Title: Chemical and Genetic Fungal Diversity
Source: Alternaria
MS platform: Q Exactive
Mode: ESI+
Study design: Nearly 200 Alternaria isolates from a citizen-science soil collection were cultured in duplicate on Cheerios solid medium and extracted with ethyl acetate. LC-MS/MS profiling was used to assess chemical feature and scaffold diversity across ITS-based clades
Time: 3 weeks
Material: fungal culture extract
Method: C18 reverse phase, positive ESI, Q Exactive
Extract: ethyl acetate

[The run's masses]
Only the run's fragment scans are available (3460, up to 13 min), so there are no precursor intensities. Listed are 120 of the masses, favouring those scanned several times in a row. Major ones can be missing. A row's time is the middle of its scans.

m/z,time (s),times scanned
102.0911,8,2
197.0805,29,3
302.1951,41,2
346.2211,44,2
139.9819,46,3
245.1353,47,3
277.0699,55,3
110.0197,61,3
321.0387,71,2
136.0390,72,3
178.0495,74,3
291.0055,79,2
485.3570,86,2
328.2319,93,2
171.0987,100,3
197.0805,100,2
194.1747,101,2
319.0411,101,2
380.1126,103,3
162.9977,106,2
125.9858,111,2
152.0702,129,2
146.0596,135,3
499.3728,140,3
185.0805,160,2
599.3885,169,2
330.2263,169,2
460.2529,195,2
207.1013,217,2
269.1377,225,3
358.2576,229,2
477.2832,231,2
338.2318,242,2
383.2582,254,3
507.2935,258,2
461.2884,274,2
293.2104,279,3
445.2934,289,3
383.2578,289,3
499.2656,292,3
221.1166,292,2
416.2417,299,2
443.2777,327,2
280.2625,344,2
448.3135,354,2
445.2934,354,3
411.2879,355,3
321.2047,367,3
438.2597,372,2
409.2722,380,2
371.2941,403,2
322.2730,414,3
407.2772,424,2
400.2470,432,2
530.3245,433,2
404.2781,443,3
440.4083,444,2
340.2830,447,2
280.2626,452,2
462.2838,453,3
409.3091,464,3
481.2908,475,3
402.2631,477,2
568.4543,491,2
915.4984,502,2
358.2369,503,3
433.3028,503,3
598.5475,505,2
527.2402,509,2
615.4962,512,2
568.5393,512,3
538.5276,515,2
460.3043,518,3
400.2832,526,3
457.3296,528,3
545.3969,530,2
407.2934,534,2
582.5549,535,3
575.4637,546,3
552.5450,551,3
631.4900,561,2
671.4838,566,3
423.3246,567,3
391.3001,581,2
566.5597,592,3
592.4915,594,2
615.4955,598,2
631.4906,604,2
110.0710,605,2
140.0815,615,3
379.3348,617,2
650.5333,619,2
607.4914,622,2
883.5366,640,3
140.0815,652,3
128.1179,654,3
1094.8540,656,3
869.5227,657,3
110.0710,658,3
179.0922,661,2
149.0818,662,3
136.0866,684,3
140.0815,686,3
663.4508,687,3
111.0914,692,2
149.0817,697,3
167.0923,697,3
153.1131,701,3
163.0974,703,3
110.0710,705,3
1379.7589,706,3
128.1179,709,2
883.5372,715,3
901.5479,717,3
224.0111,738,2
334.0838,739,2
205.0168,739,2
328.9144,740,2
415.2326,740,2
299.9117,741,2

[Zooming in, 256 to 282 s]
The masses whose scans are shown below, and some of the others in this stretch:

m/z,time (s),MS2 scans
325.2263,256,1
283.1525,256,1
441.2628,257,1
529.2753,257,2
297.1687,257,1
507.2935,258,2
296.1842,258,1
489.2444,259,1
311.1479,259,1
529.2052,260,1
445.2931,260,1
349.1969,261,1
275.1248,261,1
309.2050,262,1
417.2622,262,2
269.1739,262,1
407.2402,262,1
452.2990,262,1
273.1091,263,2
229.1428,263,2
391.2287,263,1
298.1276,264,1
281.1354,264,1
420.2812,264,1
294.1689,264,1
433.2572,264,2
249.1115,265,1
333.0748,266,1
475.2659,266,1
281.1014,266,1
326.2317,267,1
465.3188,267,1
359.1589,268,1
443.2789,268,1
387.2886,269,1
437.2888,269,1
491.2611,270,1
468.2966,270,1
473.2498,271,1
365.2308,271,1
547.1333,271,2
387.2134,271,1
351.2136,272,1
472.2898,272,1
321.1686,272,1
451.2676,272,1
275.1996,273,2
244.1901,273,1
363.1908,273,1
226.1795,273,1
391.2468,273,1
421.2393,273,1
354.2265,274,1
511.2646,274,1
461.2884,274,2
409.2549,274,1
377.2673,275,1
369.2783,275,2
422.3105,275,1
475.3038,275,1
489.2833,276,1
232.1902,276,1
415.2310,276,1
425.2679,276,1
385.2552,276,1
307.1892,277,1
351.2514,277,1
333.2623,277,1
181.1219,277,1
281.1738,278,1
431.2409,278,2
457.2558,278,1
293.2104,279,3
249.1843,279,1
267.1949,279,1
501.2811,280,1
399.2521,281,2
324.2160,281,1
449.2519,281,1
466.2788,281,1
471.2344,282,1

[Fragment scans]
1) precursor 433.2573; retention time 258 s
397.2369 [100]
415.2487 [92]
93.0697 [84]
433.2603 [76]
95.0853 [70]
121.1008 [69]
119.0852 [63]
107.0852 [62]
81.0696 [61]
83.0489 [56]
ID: Precursor loses 2 H2O to 397.2369. By mass alone: 119.0852 C9H11+, 107.0852 C8H11+, 95.0853 C7H11+, 93.0697 C7H9+, 83.0489 C5H7O+, 81.0696 C6H9+.

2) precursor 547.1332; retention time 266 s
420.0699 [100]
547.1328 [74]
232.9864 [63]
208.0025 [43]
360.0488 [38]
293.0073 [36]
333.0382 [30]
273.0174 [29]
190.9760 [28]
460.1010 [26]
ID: Unknown.

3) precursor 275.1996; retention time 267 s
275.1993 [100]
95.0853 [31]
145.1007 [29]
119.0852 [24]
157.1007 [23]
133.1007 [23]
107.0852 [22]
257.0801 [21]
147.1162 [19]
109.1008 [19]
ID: The ion is C18H27O2+.
Peak formulas, by exact mass:
- m/z 95.0853 C7H11+ (loss of C11H16O2)
- m/z 107.0852 C8H11+ (loss of C10H16O2)
- m/z 109.1008 C8H13+ (loss of C10H14O2)
- m/z 119.0852 C9H11+ (loss of C9H16O2)
- m/z 133.1007 C10H13+ (loss of C8H14O2)
- m/z 145.1007 C11H13+ (loss of C7H14O2)
- m/z 147.1162 C11H15+ (loss of C7H12O2)
- m/z 157.1007 C12H13+ (loss of C6H14O2)
- m/z 275.1993 C18H27O2+ (precursor)

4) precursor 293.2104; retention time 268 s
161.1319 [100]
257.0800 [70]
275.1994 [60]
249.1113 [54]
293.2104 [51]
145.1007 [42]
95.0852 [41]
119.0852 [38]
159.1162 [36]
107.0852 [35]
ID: The ion is C18H29O3+.
Peak formulas, by exact mass:
- m/z 95.0852 C7H11+ (loss of C11H18O3)
- m/z 107.0852 C8H11+ (loss of C10H18O3)
- m/z 119.0852 C9H11+ (loss of C9H18O3)
- m/z 145.1007 C11H13+ (loss of C7H16O3)
- m/z 159.1162 C12H15+ (loss of C6H14O3)
- m/z 161.1319 C12H17+ (loss of C6H12O3)
- m/z 275.1994 C18H27O2+ (loss of H2O)
- m/z 293.2104 C18H29O3+ (precursor)

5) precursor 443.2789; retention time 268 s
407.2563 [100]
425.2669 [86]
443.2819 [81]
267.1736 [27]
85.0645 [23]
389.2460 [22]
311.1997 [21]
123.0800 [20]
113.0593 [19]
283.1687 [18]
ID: Tentative formulas, best first: C27H39O5+ 0.87. If C27H39O5+: fragments: 425.2669 C27H37O4+, 407.2563 C27H35O3+, 389.2460 C27H33O2+, 311.1997 C21H27O2+, 283.1687 C19H23O2+, 267.1736 C19H23O+, 123.0800 C8H11O+, 113.0593 C6H9O2+, 85.0645 C5H9O+. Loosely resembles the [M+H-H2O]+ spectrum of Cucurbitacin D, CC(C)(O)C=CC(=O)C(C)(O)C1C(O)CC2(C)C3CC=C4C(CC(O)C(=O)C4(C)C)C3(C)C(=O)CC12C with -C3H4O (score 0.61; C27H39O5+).

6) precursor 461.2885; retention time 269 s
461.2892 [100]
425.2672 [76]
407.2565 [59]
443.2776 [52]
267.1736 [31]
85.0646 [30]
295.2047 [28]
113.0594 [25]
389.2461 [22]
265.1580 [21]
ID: Ion C27H41O6+, likely [M+H]+ of C27H40O6; structure open.
Peak formulas, by exact mass:
- m/z 85.0646 C5H9O+
- m/z 113.0594 C6H9O2+
- m/z 267.1736 C19H23O+ (loss of C8H18O5)
- m/z 295.2047 C21H27O+ (loss of C6H14O5)
- m/z 389.2461 C27H33O2+
- m/z 407.2565 C27H35O3+ (loss of 3 H2O)
- m/z 425.2672 C27H37O4+ (loss of 2 H2O)
- m/z 443.2776 C27H39O5+ (loss of H2O)
- m/z 461.2892 C27H41O6+ (precursor)

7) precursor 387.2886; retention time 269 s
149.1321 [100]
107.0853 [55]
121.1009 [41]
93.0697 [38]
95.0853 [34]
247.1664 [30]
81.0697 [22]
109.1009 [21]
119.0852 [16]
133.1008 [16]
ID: Best ion formula, uncertain: C25H39O3+.
Peak formulas, by exact mass:
- m/z 81.0697 C6H9+
- m/z 93.0697 C7H9+
- m/z 95.0853 C7H11+
- m/z 107.0853 C8H11+
- m/z 109.1009 C8H13+
- m/z 119.0852 C9H11+
- m/z 133.1008 C10H13+
- m/z 149.1321 C11H17+

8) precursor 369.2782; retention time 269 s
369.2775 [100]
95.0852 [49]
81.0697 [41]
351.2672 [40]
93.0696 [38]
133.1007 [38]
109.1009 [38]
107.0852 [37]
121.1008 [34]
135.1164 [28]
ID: The ion is C25H37O2+.
Peak formulas, by exact mass:
- m/z 81.0697 C6H9+
- m/z 93.0696 C7H9+
- m/z 95.0852 C7H11+
- m/z 107.0852 C8H11+
- m/z 109.1009 C8H13+
- m/z 133.1007 C10H13+
- m/z 135.1164 C10H15+
- m/z 351.2672 C25H35O+ (loss of H2O)
- m/z 369.2775 C25H37O2+ (precursor)

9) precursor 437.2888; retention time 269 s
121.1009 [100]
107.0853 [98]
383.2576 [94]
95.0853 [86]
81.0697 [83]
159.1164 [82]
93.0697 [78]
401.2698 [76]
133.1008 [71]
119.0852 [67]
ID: Best ion formula, uncertain: C25H41O6+.
Peak formulas, by exact mass:
- m/z 81.0697 C6H9+
- m/z 93.0697 C7H9+
- m/z 95.0853 C7H11+
- m/z 107.0853 C8H11+
- m/z 119.0852 C9H11+
- m/z 133.1008 C10H13+
- m/z 159.1164 C12H15+
- m/z 383.2576 C25H35O3+ (loss of 3 H2O)

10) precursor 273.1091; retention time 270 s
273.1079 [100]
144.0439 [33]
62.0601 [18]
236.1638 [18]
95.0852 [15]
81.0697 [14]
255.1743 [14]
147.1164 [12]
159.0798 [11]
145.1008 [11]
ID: The ion is C14H18NaO4+. This ion alone may not settle the call.
Peak formulas, by exact mass:
- m/z 81.0697 C6H9+ (loss of C8H9NaO4)
- m/z 95.0852 C7H11+ (loss of C7H7NaO4)
- m/z 145.1008 C11H13+ (loss of C3H5NaO4)
- m/z 147.1164 C11H15+ (loss of C3H3NaO4)
- m/z 159.0798 C11H11O+ (loss of C3H7NaO3)
- m/z 273.1079 C14H18NaO4+ (precursor)

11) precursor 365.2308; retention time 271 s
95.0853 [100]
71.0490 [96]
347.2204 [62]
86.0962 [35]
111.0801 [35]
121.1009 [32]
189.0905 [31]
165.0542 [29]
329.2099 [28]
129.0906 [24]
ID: Precursor loses H2O to 347.2204, 2 H2O to 329.2099. By mass alone: 129.0906 C7H13O2+, 111.0801 C7H11O+, 95.0853 C7H11+, 86.0962 C5H12N+, 71.0490 C4H7O+. Often a marker: 86.0962 (leucine or isoleucine immonium); isomers are possible.

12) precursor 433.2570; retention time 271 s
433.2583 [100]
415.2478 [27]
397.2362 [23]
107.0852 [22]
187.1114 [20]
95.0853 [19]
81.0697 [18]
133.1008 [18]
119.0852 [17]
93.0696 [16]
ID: The ion is C25H37O6+.
Peak formulas, by exact mass:
- m/z 81.0697 C6H9+
- m/z 93.0696 C7H9+
- m/z 95.0853 C7H11+
- m/z 107.0852 C8H11+
- m/z 119.0852 C9H11+
- m/z 133.1008 C10H13+
- m/z 187.1114 C13H15O+
- m/z 397.2362 C25H33O4+ (loss of 2 H2O)
- m/z 415.2478 C25H35O5+ (loss of H2O)
- m/z 433.2583 C25H37O6+ (precursor)

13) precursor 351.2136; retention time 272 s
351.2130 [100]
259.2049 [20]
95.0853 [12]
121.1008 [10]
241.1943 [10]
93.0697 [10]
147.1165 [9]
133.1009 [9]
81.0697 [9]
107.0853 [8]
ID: Ion C18H32NaO5+, likely [M+Na]+ of C18H32O5; structure open.
Peak formulas, by exact mass:
- m/z 81.0697 C6H9+
- m/z 93.0697 C7H9+
- m/z 95.0853 C7H11+
- m/z 107.0853 C8H11+
- m/z 133.1009 C10H13+
- m/z 147.1165 C11H15+
- m/z 259.2049 C18H27O+
- m/z 351.2130 C18H32NaO5+ (precursor)

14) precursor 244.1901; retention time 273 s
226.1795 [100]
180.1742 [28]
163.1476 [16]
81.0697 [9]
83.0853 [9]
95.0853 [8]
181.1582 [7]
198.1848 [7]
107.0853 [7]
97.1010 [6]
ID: Ion C13H26NO3+, likely [M+H]+ of C13H25NO3; structure open. Class: Fatty Acyls.
Peak formulas, by exact mass:
- m/z 81.0697 C6H9+ (loss of C7H17NO3)
- m/z 83.0853 C6H11+ (loss of C7H15NO3)
- m/z 95.0853 C7H11+ (loss of C6H15NO3)
- m/z 97.1010 C7H13+ (loss of C6H13NO3)
- m/z 107.0853 C8H11+
- m/z 163.1476 C12H19+
- m/z 180.1742 C12H22N+ (loss of CH2O2 + H2O)
- m/z 181.1582 C12H21O+ (loss of CH5NO2)
- m/z 198.1848 C12H24NO+ (loss of CH2O2)
- m/z 226.1795 C13H24NO2+ (loss of H2O)
Possible structures for C13H25NO3 [M+H]+ (probability):
- 13-amino-13-oxotridecanoic acid, NC(=O)CCCCCCCCCCCC(=O)O (in silico) (0.21)
- other (0.79)

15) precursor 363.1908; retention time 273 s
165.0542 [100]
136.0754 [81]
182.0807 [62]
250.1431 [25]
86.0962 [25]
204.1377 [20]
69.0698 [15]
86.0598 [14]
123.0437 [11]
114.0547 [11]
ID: Ion C19H27N2O5+, likely [M+H]+ of C19H26N2O5; structure open. Class: Carboxylic acids and derivatives.
Peak formulas, by exact mass:
- m/z 69.0698 C5H9+
- m/z 86.0598 C4H8NO+
- m/z 86.0962 C5H12N+
- m/z 114.0547 C5H8NO2+
- m/z 123.0437 C7H7O2+
- m/z 136.0754 C8H10NO+
- m/z 165.0542 C9H9O3+ (loss of C10H18N2O2)
- m/z 182.0807 C9H12NO3+ (loss of C10H15NO2)
- m/z 204.1377 C13H18NO+ (loss of C6H9NO4)
- m/z 250.1431 C14H20NO3+ (loss of C5H7NO2)
Possible structures for C19H26N2O5 [M+H]+ (probability):
- CC(=O)NC(C)C(=O)NC(Cc1ccc(OCC=C(C)C)cc1)C(=O)O (in silico) (0.21)
- other (0.79)

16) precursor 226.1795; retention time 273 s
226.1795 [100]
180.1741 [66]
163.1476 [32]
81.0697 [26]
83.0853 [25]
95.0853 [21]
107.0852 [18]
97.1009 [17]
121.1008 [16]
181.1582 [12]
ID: Elutes with scan 14, and together they fit one molecule, C13H25NO3, as [M+H]+ there and [M+H-H2O]+ here. So this ion is probably C13H24NO2+.
Peak formulas, by exact mass:
- m/z 81.0697 C6H9+ (loss of C7H15NO2)
- m/z 83.0853 C6H11+ (loss of C7H13NO2)
- m/z 95.0853 C7H11+ (loss of C6H13NO2)
- m/z 97.1009 C7H13+ (loss of C6H11NO2)
- m/z 107.0852 C8H11+ (loss of C5H13NO2)
- m/z 163.1476 C12H19+ (loss of CH5NO2)
- m/z 180.1741 C12H22N+ (loss of CH2O2)
- m/z 181.1582 C12H21O+ (loss of CH3NO)
- m/z 226.1795 C13H24NO2+ (precursor)

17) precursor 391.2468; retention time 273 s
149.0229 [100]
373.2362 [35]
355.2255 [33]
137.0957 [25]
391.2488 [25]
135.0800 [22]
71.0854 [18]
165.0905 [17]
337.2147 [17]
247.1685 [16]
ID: The ion is C23H35O5+.
Peak formulas, by exact mass:
- m/z 71.0854 C5H11+
- m/z 135.0800 C9H11O+
- m/z 137.0957 C9H13O+
- m/z 149.0229 C8H5O3+
- m/z 165.0905 C10H13O2+
- m/z 247.1685 C16H23O2+ (loss of C7H12O3)
- m/z 337.2147 C23H29O2+ (loss of 3 H2O)
- m/z 355.2255 C23H31O3+ (loss of 2 H2O)
- m/z 373.2362 C23H33O4+ (loss of H2O)
- m/z 391.2488 C23H35O5+ (precursor)

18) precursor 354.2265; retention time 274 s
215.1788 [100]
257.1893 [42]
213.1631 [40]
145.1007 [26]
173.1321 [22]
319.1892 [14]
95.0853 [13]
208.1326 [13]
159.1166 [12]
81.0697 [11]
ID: Best ion formula, uncertain: C19H32NO5+.
Peak formulas, by exact mass:
- m/z 81.0697 C6H9+
- m/z 95.0853 C7H11+
- m/z 145.1007 C11H13+
- m/z 159.1166 C12H15+ (loss of C7H17NO5)
- m/z 173.1321 C13H17+ (loss of C6H15NO5)
- m/z 208.1326 C12H18NO2+ (loss of C7H14O3)
- m/z 213.1631 C16H21+
- m/z 215.1788 C16H23+ (loss of C3H9NO5)
- m/z 257.1893 C18H25O+
- m/z 319.1892 C19H27O4+ (loss of H2O + NH3)

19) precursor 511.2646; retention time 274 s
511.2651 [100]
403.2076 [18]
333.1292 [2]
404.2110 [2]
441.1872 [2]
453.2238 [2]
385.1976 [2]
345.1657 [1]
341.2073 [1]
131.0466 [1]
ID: Ion C28H40NaO7+, likely [M+Na]+ of C28H40O7; structure open.
Peak formulas, by exact mass:
- m/z 131.0466 C7H8NaO+
- m/z 333.1292 C16H22NaO6+ (loss of C12H18O)
- m/z 341.2073 C20H30NaO3+ (loss of C8H10O4)
- m/z 345.1657 C18H26NaO5+ (loss of C10H14O2)
- m/z 385.1976 C21H30NaO5+ (loss of C7H10O2)
- m/z 403.2076 C21H32NaO6+ (loss of C7H8O)
- m/z 441.1872 C23H30NaO7+ (loss of C5H10)
- m/z 453.2238 C25H34NaO6+ (loss of C3H6O)
- m/z 511.2651 C28H40NaO7+ (precursor)

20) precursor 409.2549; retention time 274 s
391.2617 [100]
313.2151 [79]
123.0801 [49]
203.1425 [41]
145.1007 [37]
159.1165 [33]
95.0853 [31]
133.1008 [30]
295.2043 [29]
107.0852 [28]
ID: By mass alone: 159.1165 C12H15+, 145.1007 C11H13+, 133.1008 C10H13+, 123.0801 C8H11O+, 107.0852 C8H11+, 95.0853 C7H11+.

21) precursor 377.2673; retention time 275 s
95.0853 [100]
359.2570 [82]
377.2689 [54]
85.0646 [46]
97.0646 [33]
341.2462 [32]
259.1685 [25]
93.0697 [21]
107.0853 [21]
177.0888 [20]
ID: The ion is C23H37O4+.
Peak formulas, by exact mass:
- m/z 85.0646 C5H9O+
- m/z 93.0697 C7H9+
- m/z 95.0853 C7H11+
- m/z 97.0646 C6H9O+
- m/z 107.0853 C8H11+
- m/z 259.1685 C17H23O2+ (loss of C6H14O2)
- m/z 341.2462 C23H33O2+ (loss of 2 H2O)
- m/z 359.2570 C23H35O3+ (loss of H2O)
- m/z 377.2689 C23H37O4+ (precursor)

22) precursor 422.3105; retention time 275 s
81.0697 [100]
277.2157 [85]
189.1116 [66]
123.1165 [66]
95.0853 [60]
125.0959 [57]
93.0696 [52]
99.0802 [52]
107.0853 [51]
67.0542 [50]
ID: Probably MG 18:1;O3, C21H40O7, as [M+NH4]+.
Peak formulas, by exact mass:
- m/z 67.0542 C5H7+
- m/z 81.0697 C6H9+
- m/z 93.0696 C7H9+
- m/z 95.0853 C7H11+
- m/z 99.0802 C6H11O+
- m/z 107.0853 C8H11+
- m/z 123.1165 C9H15+
- m/z 125.0959 C8H13O+
- m/z 189.1116 C9H17O4+
- m/z 277.2157 C18H29O2+

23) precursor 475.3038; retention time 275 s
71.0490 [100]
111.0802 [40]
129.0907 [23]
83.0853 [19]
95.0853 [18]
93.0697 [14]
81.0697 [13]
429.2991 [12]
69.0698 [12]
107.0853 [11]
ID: The ion is C28H43O6+.
Peak formulas, by exact mass:
- m/z 69.0698 C5H9+
- m/z 71.0490 C4H7O+
- m/z 81.0697 C6H9+
- m/z 83.0853 C6H11+
- m/z 93.0697 C7H9+
- m/z 95.0853 C7H11+
- m/z 107.0853 C8H11+
- m/z 111.0802 C7H11O+
- m/z 129.0907 C7H13O2+
- m/z 429.2991 C27H41O4+ (loss of CH2O2)

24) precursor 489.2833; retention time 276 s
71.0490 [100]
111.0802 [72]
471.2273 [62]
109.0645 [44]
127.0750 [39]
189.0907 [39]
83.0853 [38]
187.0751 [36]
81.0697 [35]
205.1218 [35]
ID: Comes out with scan 19, and together they fit one molecule, C28H40O7, as [M+Na]+ there and [M+H]+ here. So this ion is probably C28H41O7+.
Peak formulas, by exact mass:
- m/z 71.0490 C4H7O+
- m/z 81.0697 C6H9+
- m/z 83.0853 C6H11+
- m/z 109.0645 C7H9O+
- m/z 111.0802 C7H11O+
- m/z 127.0750 C7H11O2+
- m/z 187.0751 C12H11O2+
- m/z 189.0907 C12H13O2+
- m/z 205.1218 C13H17O2+

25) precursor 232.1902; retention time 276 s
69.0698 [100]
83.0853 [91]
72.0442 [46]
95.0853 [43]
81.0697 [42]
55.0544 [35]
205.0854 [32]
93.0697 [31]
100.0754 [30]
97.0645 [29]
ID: Ion C12H26NO3+, likely [M+H]+ of C12H25NO3; structure open.
Peak formulas, by exact mass:
- m/z 55.0544 C4H7+ (loss of C8H19NO3)
- m/z 69.0698 C5H9+ (loss of C7H17NO3)
- m/z 72.0442 C3H6NO+ (loss of C9H20O2)
- m/z 81.0697 C6H9+
- m/z 83.0853 C6H11+ (loss of C6H15NO3)
- m/z 93.0697 C7H9+
- m/z 95.0853 C7H11+
- m/z 97.0645 C6H9O+
- m/z 100.0754 C5H10NO+ (loss of C7H16O2)

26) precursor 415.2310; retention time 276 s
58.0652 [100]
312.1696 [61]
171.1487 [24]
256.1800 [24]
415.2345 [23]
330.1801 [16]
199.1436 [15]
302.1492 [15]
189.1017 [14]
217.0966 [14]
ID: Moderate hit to Tentoxin, CC(C)CC1NC(=O)C(C)N(C)C(=O)CNC(=O)C(=Cc2ccccc2)N(C)C1=O; C22H30N4O4 as [M+H]+. The formula is firmer than the structure. (Carboxylic acids and derivatives).
Peak formulas, by exact mass:
- m/z 58.0652 C3H8N+
- m/z 171.1487 C9H19N2O+
- m/z 189.1017 C11H13N2O+
- m/z 199.1436 C10H19N2O2+
- m/z 217.0966 C12H13N2O2+ (loss of C10H18N2O2)
- m/z 256.1800 C16H22N3+ (loss of C6H9NO4)
- m/z 302.1492 C16H20N3O3+ (loss of C6H11NO)
- m/z 312.1696 C18H22N3O2+ (loss of C4H9NO2)
- m/z 330.1801 C18H24N3O3+ (loss of C4H7NO)
- m/z 415.2345 C22H31N4O4+ (precursor)

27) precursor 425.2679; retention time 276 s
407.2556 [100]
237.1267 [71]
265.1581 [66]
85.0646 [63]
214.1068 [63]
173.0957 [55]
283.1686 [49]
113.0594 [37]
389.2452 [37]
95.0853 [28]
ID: Comes out with scan 6, and together they fit one molecule, C27H40O6, as [M+H]+ there and [M+H-2H2O]+ here. That would make the ion C27H37O4+.
Peak formulas, by exact mass:
- m/z 85.0646 C5H9O+
- m/z 95.0853 C7H11+
- m/z 113.0594 C6H9O2+
- m/z 173.0957 C12H13O+
- m/z 237.1267 C17H17O+ (loss of C10H20O3)
- m/z 265.1581 C19H21O+ (loss of C8H16O3)
- m/z 283.1686 C19H23O2+ (loss of C8H14O2)
- m/z 389.2452 C27H33O2+ (loss of 2 H2O)
- m/z 407.2556 C27H35O3+ (loss of H2O)

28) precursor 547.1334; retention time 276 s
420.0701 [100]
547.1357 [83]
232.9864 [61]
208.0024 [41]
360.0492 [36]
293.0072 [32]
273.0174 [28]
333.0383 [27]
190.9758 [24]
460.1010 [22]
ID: Unknown.

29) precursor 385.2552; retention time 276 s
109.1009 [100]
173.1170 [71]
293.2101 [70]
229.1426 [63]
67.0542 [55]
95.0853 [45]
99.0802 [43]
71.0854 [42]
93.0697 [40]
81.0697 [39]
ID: A weak lead: MG 18:3;O2, C21H36O6, [M+H]+.
Peak formulas, by exact mass:
- m/z 67.0542 C5H7+
- m/z 71.0854 C5H11+
- m/z 81.0697 C6H9+
- m/z 93.0697 C7H9+
- m/z 95.0853 C7H11+
- m/z 99.0802 C6H11O+
- m/z 109.1009 C8H13+
- m/z 173.1170 C9H17O3+
- m/z 229.1426 C12H21O4+ (loss of C9H16O2)
- m/z 293.2101 C18H29O3+ (loss of C3H8O3)

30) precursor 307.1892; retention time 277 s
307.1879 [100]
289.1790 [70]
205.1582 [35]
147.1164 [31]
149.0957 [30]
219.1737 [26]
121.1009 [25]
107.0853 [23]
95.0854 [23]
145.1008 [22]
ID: The ion is C18H27O4+.
Peak formulas, by exact mass:
- m/z 95.0854 C7H11+
- m/z 107.0853 C8H11+
- m/z 145.1008 C11H13+ (loss of C7H14O4)
- m/z 147.1164 C11H15+ (loss of C7H12O4)
- m/z 149.0957 C10H13O+ (loss of C8H14O3)
- m/z 205.1582 C14H21O+ (loss of C4H6O3)
- m/z 219.1737 C15H23O+ (loss of C3H4O3)
- m/z 289.1790 C18H25O3+ (loss of H2O)
- m/z 307.1879 C18H27O4+ (precursor)

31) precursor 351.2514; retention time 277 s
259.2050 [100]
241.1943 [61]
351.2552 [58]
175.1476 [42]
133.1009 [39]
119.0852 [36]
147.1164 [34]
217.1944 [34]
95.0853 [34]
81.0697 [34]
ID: Probably MG 18:4, C21H34O4, as [M+H]+.
Peak formulas, by exact mass:
- m/z 81.0697 C6H9+
- m/z 95.0853 C7H11+
- m/z 119.0852 C9H11+
- m/z 133.1009 C10H13+
- m/z 147.1164 C11H15+
- m/z 175.1476 C13H19+ (loss of C8H16O4)
- m/z 217.1944 C16H25+ (loss of C5H10O4)
- m/z 241.1943 C18H25+
- m/z 259.2050 C18H27O+ (loss of C3H8O3)
- m/z 351.2552 C21H35O4+ (precursor)

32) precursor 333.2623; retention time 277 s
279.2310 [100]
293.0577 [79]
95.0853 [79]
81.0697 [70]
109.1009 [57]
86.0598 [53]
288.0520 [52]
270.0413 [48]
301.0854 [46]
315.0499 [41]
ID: Best ion formula, uncertain: C18H37O5+. This scan alone may not settle the call.
Peak formulas, by exact mass:
- m/z 81.0697 C6H9+
- m/z 95.0853 C7H11+
- m/z 109.1009 C8H13+
- m/z 279.2310 C18H31O2+ (loss of 3 H2O)
Possible structures for C18H36O5 [M+H]+ (probability):
- Isophloionolic acid, O=C(O)CCCCCCCC(O)C(O)CCCCCCCCO (0.16)
- 9,10,13-trihydroxystearic acid, CCCCCC(O)CCC(O)C(O)CCCCCCCC(=O)O (0.03)
- other (0.81)

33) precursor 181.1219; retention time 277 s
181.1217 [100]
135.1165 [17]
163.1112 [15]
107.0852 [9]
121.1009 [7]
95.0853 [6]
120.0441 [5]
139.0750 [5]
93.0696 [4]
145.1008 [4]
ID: Likely Dihydroactinidiolide, CC1(C)CCCC2(C)OC(=O)C=C12 (C11H16O2, [M+H]+). Class: Benzofurans.
Peak formulas, by exact mass:
- m/z 93.0696 C7H9+ (loss of C4H8O2)
- m/z 95.0853 C7H11+ (loss of C4H6O2)
- m/z 107.0852 C8H11+ (loss of C3H6O2)
- m/z 135.1165 C10H15+ (loss of CH2O2)
- m/z 139.0750 C8H11O2+ (loss of C3H6)
- m/z 145.1008 C11H13+ (loss of 2 H2O)
- m/z 163.1112 C11H15O+ (loss of H2O)
- m/z 181.1217 C11H17O2+ (precursor)
Possible structures for C11H16O2 [M+H]+ (probability):
- Dihydroactinidiolide, CC1(C)CCCC2(C)OC(=O)C=C12 (0.81)
- other (0.19)

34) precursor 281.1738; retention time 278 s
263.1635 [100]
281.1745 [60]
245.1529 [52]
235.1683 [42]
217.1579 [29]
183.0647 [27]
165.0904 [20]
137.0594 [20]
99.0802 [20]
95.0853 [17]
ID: The ion is C16H25O4+.
Peak formulas, by exact mass:
- m/z 95.0853 C7H11+ (loss of C9H14O4)
- m/z 99.0802 C6H11O+ (loss of C10H14O3)
- m/z 137.0594 C8H9O2+ (loss of C8H16O2)
- m/z 165.0904 C10H13O2+ (loss of C6H12O2)
- m/z 183.0647 C9H11O4+ (loss of C7H14)
- m/z 217.1579 C15H21O+ (loss of CH2O2 + H2O)
- m/z 235.1683 C15H23O2+ (loss of CH2O2)
- m/z 245.1529 C16H21O2+ (loss of 2 H2O)
- m/z 263.1635 C16H23O3+ (loss of H2O)
- m/z 281.1745 C16H25O4+ (precursor)

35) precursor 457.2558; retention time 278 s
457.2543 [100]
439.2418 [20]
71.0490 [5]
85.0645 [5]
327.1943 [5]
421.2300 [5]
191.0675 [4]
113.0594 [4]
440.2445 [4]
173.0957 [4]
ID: Ion C25H38NaO6+, likely [M+Na]+ of C25H38O6; structure open. This scan alone may not settle the call.
Peak formulas, by exact mass:
- m/z 71.0490 C4H7O+
- m/z 85.0645 C5H9O+
- m/z 113.0594 C6H9O2+
- m/z 173.0957 C12H13O+
- m/z 191.0675 C9H12NaO3+
- m/z 327.1943 C21H27O3+
- m/z 457.2543 C25H38NaO6+ (precursor)

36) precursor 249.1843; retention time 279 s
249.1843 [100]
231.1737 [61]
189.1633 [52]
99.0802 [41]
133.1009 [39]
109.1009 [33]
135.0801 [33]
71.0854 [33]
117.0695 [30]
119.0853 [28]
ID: Precursor loses H2O to 231.1737, C2H4O2 to 189.1633. By mass alone: 135.0801 C9H11O+, 133.1009 C10H13+, 119.0853 C9H11+, 117.0695 C9H9+, 109.1009 C8H13+, 99.0802 C6H11O+, 71.0854 C5H11+.

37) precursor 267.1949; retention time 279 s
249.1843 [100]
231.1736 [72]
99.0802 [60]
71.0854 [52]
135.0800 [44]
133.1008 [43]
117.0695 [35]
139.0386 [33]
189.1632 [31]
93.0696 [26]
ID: Ion C16H27O3+, likely [M+H]+ of C16H26O3; structure open.
Peak formulas, by exact mass:
- m/z 71.0854 C5H11+ (loss of C11H16O3)
- m/z 93.0696 C7H9+ (loss of C9H18O3)
- m/z 99.0802 C6H11O+ (loss of C10H16O2)
- m/z 117.0695 C9H9+
- m/z 133.1008 C10H13+ (loss of C6H14O3)
- m/z 135.0800 C9H11O+ (loss of C7H16O2)
- m/z 139.0386 C7H7O3+ (loss of C9H20)
- m/z 189.1632 C14H21+ (loss of C2H6O3)
- m/z 231.1736 C16H23O+ (loss of 2 H2O)
- m/z 249.1843 C16H25O2+ (loss of H2O)

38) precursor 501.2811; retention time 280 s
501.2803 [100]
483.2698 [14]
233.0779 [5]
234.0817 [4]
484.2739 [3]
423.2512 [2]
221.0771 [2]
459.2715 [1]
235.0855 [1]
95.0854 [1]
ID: Best ion formula, uncertain: C27H42NaO7+.
Peak formulas, by exact mass:
- m/z 95.0854 C7H11+
- m/z 221.0771 C10H14NaO4+
- m/z 233.0779 C11H14NaO4+
- m/z 423.2512 C27H35O4+
- m/z 459.2715 C25H40NaO6+ (loss of C2H2O)
- m/z 483.2698 C27H40NaO6+ (loss of H2O)
- m/z 501.2803 C27H42NaO7+ (precursor)

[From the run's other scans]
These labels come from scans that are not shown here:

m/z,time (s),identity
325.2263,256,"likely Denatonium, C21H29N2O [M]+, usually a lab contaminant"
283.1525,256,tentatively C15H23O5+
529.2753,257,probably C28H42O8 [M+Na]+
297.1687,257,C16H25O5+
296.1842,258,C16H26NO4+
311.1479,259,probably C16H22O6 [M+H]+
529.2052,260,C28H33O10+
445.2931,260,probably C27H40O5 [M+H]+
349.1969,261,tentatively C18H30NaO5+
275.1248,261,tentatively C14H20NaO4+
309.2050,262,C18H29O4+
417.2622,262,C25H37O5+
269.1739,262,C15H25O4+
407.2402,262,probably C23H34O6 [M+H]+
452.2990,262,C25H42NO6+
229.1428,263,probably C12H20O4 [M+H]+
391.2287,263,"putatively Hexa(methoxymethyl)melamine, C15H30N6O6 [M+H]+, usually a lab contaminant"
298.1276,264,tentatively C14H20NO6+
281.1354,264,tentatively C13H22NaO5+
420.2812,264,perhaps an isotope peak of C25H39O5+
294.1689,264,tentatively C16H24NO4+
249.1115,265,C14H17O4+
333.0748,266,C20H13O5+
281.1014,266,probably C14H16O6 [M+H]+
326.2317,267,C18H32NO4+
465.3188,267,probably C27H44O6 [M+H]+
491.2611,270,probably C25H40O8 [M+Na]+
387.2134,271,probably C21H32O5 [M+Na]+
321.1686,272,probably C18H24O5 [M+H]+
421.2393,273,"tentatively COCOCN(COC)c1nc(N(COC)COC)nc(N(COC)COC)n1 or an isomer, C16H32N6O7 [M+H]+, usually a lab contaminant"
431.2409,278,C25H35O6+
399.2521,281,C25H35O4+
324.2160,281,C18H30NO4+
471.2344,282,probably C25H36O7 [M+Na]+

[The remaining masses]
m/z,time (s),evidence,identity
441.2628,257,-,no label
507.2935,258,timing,probably [M+H]+ of the molecule that gives 529.2753 (C28H42O8)
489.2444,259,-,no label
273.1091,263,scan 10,probably C14H18NaO4+
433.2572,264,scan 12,C25H37O6+
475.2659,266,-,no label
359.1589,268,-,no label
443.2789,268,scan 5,no label
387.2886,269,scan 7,tentatively C25H39O3+
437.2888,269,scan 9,tentatively C25H41O6+
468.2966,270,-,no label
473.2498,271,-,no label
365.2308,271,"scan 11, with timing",probably [M+H]+ of the molecule that gives 387.2134 (C21H32O5)
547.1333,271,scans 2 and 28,no label
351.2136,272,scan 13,probably C18H32O5 [M+Na]+
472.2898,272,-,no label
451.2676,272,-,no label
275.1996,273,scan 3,C18H27O2+
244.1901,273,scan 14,probably C13H25NO3 [M+H]+
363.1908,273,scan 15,probably C19H26N2O5 [M+H]+
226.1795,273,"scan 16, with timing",probably [M+H-H2O]+ of the molecule that gives 244.1901 (C13H25NO3)
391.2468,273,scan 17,C23H35O5+
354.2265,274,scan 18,tentatively C19H32NO5+
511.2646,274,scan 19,probably C28H40O7 [M+Na]+
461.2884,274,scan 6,probably C27H40O6 [M+H]+
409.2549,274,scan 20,no label
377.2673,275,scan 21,C23H37O4+
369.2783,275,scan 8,C25H37O2+
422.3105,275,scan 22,"likely MG 18:1;O3, C21H40O7 [M+NH4]+"
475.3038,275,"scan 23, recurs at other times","C28H43O6+ (perhaps background, or a peak's tail)"
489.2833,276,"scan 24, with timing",probably [M+H]+ of the molecule that gives 511.2646 (C28H40O7)
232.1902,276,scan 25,probably C12H25NO3 [M+H]+
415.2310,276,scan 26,"tentatively Tentoxin or an isomer, C22H30N4O4 [M+H]+"
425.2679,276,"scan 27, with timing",probably [M+H-2H2O]+ of the molecule that gives 461.2884 (C27H40O6)
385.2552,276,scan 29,"tentatively MG 18:3;O2, C21H36O6 [M+H]+"
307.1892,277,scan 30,C18H27O4+
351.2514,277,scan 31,"likely MG 18:4, C21H34O4 [M+H]+"
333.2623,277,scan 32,tentatively C18H37O5+
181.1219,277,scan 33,"likely Dihydroactinidiolide, C11H16O2 [M+H]+"
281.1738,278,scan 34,C16H25O4+
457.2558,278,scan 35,probably C25H38O6 [M+Na]+
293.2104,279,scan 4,C18H29O3+
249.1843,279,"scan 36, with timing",probably [M+H-H2O]+ of the molecule that gives 267.1949 (C16H26O3)
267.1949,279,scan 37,probably C16H26O3 [M+H]+
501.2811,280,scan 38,tentatively C27H42NaO7+
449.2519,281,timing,probably [M+H]+ of the molecule that gives 471.2344 (C25H36O7)
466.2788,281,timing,probably [M+NH4]+ of the molecule that gives 471.2344 (C25H36O7)

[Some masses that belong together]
- At 257 s, 2 masses probably come from one molecule, C28H42O8: 529.2753 [M+Na]+ and 507.2935 [M+H]+.
- At 271 s, 2 masses probably come from one molecule, C21H32O5: 387.2134 [M+Na]+ and 365.2308 [M+H]+.
- At 273 s, 2 masses probably come from one molecule, C13H25NO3: 244.1901 [M+H]+ and 226.1795 [M+H-H2O]+.
- At 274 s, 2 masses probably come from one molecule, C28H40O7: 511.2646 [M+Na]+ and 489.2833 [M+H]+.
- At 274 s, 2 masses probably come from one molecule, C27H40O6: 461.2884 [M+H]+ and 425.2679 [M+H-2H2O]+.
- At 279 s, 2 masses probably come from one molecule, C16H26O3: 267.1949 [M+H]+ and 249.1843 [M+H-H2O]+.
- At 282 s, 3 masses probably come from one molecule, C25H36O7: 471.2344 [M+Na]+, 449.2519 [M+H]+ and 466.2788 [M+NH4]+.